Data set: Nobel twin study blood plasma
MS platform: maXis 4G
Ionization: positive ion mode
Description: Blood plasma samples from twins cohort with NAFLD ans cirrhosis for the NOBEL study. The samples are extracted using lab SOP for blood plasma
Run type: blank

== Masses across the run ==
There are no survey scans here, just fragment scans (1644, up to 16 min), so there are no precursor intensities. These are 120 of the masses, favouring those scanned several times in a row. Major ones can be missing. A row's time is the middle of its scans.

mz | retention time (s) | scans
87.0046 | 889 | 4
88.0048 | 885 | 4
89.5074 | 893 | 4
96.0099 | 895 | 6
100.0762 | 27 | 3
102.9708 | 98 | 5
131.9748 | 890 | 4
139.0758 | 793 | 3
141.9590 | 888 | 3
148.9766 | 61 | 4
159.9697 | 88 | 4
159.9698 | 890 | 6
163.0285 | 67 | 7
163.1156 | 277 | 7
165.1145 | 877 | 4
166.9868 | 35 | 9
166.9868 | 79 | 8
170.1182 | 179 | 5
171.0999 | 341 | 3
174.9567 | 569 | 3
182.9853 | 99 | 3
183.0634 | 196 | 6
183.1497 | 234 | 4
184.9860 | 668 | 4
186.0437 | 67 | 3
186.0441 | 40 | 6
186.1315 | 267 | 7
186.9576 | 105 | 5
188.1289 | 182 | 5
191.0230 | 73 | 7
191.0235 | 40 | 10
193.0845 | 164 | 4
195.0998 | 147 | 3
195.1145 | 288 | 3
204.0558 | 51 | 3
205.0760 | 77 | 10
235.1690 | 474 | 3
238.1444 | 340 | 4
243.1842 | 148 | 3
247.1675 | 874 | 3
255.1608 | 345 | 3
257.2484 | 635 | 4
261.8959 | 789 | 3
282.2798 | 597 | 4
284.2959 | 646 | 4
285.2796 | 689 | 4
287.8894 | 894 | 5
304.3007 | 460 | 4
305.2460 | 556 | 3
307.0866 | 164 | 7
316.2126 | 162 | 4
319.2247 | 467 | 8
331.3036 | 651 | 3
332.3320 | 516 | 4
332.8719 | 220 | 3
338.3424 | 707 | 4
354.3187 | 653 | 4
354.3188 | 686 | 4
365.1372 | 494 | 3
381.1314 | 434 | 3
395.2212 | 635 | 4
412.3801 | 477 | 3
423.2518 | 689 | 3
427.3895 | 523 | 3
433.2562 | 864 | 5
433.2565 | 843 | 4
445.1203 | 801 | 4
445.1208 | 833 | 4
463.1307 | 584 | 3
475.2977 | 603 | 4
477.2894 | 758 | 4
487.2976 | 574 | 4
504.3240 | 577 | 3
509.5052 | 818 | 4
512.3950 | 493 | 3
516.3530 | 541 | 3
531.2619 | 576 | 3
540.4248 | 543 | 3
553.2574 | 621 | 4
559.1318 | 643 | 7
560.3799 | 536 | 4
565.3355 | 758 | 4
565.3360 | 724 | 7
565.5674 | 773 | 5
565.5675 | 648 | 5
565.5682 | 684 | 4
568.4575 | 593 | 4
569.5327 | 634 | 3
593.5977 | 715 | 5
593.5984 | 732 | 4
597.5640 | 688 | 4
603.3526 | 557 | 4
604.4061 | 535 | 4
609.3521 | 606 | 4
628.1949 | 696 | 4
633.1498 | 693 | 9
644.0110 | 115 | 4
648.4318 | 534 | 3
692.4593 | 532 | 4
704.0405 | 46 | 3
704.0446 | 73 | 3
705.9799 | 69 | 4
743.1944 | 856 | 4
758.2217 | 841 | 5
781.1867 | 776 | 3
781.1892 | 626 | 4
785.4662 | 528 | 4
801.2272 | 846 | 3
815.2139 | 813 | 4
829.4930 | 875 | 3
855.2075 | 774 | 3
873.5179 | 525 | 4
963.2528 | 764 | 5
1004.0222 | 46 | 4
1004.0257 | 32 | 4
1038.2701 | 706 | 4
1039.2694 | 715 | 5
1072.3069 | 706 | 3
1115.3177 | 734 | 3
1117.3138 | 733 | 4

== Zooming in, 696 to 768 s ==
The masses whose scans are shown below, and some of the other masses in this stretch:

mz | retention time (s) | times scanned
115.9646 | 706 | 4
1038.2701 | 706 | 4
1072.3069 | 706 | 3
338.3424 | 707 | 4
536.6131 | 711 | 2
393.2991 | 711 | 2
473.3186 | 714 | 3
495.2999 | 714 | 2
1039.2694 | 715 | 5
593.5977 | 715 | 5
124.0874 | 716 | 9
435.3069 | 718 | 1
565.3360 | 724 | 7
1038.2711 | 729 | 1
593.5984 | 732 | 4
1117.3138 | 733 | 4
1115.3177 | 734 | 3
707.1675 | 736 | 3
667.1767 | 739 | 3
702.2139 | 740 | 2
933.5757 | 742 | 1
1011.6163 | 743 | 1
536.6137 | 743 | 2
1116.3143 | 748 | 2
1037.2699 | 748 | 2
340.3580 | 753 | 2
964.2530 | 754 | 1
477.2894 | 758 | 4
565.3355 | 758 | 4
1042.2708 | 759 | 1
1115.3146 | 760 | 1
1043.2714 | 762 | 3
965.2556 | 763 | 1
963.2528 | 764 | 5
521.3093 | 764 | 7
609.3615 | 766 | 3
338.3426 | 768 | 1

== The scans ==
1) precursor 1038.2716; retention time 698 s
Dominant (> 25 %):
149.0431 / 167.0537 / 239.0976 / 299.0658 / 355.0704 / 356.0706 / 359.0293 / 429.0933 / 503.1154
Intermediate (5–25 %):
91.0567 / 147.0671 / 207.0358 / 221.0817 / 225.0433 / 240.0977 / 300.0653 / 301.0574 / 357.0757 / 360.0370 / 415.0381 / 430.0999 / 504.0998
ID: Likely siloxane background ion. (p = 0.95)

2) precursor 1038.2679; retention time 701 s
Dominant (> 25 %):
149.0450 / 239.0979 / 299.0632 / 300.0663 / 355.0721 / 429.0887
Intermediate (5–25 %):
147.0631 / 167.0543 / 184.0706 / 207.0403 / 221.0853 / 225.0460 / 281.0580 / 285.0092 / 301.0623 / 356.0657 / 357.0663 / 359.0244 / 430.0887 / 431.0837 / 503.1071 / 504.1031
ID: Likely siloxane background ion. (p = 0.95)

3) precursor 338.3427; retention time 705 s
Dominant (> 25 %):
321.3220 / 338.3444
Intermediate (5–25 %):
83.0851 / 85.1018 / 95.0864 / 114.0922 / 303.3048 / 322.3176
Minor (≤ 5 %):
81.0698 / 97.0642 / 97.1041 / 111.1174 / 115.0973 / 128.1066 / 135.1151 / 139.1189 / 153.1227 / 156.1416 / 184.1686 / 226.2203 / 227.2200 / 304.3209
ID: Neutral losses: H2O + NH3 to 303.3048. Formula: undetermined. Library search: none.

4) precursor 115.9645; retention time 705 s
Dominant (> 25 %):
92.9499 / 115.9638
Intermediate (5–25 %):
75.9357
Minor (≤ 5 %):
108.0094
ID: Likely inorganic or metal-containing ion. A better scan would help confirm this. (p = 0.76)

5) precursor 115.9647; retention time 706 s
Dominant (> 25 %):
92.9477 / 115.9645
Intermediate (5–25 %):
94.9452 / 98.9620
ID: Likely inorganic or metal-containing ion. A better scan would help confirm this. (p = 0.76)

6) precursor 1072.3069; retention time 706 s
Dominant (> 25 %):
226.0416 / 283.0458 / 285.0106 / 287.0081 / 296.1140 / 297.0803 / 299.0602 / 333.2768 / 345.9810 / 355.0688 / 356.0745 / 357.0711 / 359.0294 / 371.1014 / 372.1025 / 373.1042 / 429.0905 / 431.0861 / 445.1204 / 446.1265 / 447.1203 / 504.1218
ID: Formula: undetermined. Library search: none.

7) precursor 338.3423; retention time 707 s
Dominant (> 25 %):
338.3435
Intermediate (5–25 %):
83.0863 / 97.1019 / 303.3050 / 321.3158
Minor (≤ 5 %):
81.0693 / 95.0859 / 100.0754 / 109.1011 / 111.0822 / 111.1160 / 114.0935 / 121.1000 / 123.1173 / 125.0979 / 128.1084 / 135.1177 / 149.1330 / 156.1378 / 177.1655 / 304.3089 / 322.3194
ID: Tentatively the lipid FA 22:1 amide (C22H43NO, [M+H]+). (p = 0.50).
Peak formulas, by exact mass:
- 81.0693 C6H9+
- 83.0863 C6H11+
- 95.0859 C7H11+
- 97.1019 C7H13+
- 100.0754 C5H10NO+
- 109.1011 C8H13+
- 111.1160 C8H15+
- 123.1173 C9H15+
- 135.1177 C10H15+
- 149.1330 C11H17+
- 156.1378 C9H18NO+
- 303.3050 C22H39+
- 321.3158 C22H41O+
- 338.3435 precursor

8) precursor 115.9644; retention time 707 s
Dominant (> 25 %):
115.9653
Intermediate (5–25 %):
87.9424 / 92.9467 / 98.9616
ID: Likely inorganic or metal-containing ion. A better scan would help confirm this. (p = 0.76)

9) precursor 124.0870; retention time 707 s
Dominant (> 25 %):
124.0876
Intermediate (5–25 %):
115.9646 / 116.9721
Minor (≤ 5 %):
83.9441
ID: Ion formula probably C6H10N3+.

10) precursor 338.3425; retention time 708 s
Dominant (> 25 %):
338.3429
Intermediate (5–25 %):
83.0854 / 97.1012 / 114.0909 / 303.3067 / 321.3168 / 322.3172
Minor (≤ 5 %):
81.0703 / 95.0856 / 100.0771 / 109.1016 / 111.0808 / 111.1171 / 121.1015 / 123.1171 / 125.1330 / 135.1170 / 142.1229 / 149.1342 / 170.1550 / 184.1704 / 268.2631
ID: Tentatively the lipid FA 22:1 amide (C22H43NO, [M+H]+). (p = 0.50).
Peak formulas, by exact mass:
- 81.0703 C6H9+
- 83.0854 C6H11+
- 95.0856 C7H11+
- 97.1012 C7H13+
- 109.1016 C8H13+
- 111.0808 C7H11O+
- 111.1171 C8H15+
- 114.0909 C6H12NO+
- 121.1015 C9H13+
- 123.1171 C9H15+
- 125.1330 C9H17+
- 135.1170 C10H15+
- 142.1229 C8H16NO+
- 184.1704 C11H22NO+
- 268.2631 C17H34NO+
- 321.3168 C22H41O+
- 338.3429 precursor

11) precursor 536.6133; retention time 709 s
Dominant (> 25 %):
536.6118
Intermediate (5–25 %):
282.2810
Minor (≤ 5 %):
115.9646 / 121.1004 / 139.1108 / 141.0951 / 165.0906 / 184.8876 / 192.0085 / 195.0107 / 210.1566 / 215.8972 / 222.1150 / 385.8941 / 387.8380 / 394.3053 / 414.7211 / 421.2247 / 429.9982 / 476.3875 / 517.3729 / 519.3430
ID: Formula: undetermined. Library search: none.

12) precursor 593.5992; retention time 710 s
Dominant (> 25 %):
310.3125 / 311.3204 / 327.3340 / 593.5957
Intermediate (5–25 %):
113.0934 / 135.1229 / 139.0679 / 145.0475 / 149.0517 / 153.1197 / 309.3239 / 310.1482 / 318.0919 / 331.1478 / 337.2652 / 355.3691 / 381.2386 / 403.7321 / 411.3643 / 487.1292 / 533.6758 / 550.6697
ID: Ion formula probably C38H77N2O2+.

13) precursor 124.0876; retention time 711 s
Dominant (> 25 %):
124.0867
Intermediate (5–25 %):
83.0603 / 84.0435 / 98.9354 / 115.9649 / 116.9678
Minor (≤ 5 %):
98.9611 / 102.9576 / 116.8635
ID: Ion formula probably C6H10N3+. A better scan would help confirm this.

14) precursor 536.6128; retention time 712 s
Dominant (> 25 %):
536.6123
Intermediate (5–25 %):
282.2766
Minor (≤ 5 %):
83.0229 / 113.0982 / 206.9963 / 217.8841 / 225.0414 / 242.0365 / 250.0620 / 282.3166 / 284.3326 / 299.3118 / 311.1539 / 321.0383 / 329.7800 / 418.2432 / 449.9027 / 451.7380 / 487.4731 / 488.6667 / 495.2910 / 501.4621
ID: Ion formula probably C37H78N+.

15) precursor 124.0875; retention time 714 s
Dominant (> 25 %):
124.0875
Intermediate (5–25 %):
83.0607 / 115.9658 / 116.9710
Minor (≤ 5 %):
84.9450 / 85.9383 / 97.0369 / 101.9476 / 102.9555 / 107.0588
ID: Ion formula probably C6H10N3+.

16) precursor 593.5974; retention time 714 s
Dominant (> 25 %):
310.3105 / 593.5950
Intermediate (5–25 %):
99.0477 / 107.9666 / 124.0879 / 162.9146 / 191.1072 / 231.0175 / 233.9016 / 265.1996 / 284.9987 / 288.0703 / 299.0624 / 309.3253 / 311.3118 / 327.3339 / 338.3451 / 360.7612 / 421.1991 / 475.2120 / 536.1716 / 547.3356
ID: Likely formula C38H76N2O2 ([M+H]+, ion C38H77N2O2+). (p = 0.81). Likely class: Fatty Acyls.
Structure candidates for C38H76N2O2 [M+H]+, most likely first:
- CCCCCCCCCCCCCCCCCC(=O)NCCNC(=O)CCCCCCCCCCCCCCCCC: 38%
- CC(C)CCCCCCCCCCCCCCC(=O)NCCNC(=O)CCCCCCCCCCCCCCC(C)C: 7%
- none of these: 55%
Peak formulas, by exact mass:
- 309.3253 C20H41N2+
- 310.3105 C20H40NO+
- 593.5950 precursor

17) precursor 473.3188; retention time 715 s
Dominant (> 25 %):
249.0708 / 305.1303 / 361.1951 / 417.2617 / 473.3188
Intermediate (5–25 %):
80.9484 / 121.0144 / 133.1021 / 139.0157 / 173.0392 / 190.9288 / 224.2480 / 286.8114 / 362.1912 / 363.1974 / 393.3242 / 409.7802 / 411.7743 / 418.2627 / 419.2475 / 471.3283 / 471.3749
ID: Formula candidates: C24H51NaO3PS+ 0.16. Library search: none.

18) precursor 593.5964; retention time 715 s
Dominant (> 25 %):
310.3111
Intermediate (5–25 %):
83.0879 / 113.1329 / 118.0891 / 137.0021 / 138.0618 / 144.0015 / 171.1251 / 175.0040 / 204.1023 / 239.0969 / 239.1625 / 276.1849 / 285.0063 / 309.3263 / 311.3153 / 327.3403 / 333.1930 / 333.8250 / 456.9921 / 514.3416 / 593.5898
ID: Tentatively CCCCCCCCCCCCCCCCCC(=O)NCCNC(=O)CCCCCCCCCCCCCCCCC or a related isomer (C38H76N2O2, [M+H]+). (p = 0.52).
Peak formulas, by exact mass:
- 113.1329 C8H17+
- 309.3263 C20H41N2+
- 310.3111 C20H40NO+

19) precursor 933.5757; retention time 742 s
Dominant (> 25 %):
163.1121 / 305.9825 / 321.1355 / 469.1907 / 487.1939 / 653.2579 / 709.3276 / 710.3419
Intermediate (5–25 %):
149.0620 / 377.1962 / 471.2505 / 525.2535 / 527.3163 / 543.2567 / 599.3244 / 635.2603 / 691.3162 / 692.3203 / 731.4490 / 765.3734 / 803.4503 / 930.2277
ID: Formula: undetermined. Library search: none.

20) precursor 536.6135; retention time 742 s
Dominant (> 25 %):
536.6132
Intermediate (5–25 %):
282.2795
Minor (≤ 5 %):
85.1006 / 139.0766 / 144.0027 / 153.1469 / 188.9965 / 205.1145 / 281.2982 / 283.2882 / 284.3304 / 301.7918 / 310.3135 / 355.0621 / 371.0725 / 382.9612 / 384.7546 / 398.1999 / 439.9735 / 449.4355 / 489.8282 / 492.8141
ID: Ion formula probably C37H78N+.

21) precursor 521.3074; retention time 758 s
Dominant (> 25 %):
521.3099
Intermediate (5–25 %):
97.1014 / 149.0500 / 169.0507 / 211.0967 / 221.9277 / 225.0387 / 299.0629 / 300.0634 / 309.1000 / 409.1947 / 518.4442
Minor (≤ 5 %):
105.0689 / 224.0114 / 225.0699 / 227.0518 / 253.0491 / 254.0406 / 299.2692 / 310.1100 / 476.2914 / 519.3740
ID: Formula: undetermined. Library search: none.

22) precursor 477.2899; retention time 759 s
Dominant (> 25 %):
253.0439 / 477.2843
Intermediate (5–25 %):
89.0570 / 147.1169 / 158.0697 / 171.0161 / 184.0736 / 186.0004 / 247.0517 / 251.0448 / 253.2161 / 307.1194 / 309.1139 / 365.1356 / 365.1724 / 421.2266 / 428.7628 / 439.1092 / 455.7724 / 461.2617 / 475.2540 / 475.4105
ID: Neutral losses: C4H8 to 421.2266. Formula: undetermined. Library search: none.

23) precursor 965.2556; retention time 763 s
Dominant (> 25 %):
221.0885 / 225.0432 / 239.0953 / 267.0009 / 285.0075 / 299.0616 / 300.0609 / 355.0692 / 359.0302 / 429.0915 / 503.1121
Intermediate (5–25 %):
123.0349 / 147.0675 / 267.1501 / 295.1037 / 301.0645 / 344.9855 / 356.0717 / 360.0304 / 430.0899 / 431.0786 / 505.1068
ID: Likely siloxane background ion. (p = 0.95)

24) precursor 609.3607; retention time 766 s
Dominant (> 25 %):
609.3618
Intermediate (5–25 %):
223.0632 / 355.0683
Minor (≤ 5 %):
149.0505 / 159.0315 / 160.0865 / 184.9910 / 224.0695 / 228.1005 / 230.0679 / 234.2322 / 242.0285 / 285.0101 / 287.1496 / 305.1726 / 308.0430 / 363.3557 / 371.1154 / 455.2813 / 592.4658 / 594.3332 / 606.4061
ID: Formula: undetermined. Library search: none.

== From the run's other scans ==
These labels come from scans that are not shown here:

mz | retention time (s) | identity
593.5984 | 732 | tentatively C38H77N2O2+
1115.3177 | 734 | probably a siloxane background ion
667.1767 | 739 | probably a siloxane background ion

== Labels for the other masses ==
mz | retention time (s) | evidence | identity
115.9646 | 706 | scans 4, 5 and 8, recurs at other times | probably an inorganic or metal-containing ion (perhaps background, or a peak's tail)
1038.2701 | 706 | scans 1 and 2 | probably a siloxane background ion
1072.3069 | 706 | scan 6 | unlabelled
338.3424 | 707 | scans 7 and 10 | tentatively FA 22:1 amide, C22H43NO [M+H]+, usually a lab contaminant
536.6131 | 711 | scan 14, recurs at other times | tentatively C37H78N+ (perhaps background, or a peak's tail)
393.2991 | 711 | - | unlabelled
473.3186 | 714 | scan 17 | unlabelled
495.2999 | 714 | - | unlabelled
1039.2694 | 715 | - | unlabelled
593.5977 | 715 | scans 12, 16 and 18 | tentatively CCCCCCCCCCCCCCCCCC(=O)NCCNC(=O)CCCCCCCCCCCCCCCCC or an isomer, C38H76N2O2 [M+H]+, usually a lab contaminant
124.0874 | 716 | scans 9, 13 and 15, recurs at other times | tentatively C6H10N3+ (perhaps background, or a peak's tail)
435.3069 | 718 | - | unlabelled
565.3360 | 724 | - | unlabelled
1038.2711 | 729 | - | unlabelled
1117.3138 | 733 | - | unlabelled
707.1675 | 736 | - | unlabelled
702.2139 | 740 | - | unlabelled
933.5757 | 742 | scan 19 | unlabelled
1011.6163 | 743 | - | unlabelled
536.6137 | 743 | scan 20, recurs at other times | tentatively C37H78N+ (perhaps background, or a peak's tail)
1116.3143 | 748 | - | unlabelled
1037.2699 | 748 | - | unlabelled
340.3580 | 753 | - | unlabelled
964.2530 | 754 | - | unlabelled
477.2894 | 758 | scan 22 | unlabelled
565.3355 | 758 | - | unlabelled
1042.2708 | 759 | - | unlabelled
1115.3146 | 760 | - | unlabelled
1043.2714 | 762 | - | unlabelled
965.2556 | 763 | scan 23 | probably a siloxane background ion
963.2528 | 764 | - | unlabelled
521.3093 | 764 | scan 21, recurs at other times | unlabelled (perhaps background, or a peak's tail)
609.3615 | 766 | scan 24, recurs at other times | unlabelled (perhaps background, or a peak's tail)
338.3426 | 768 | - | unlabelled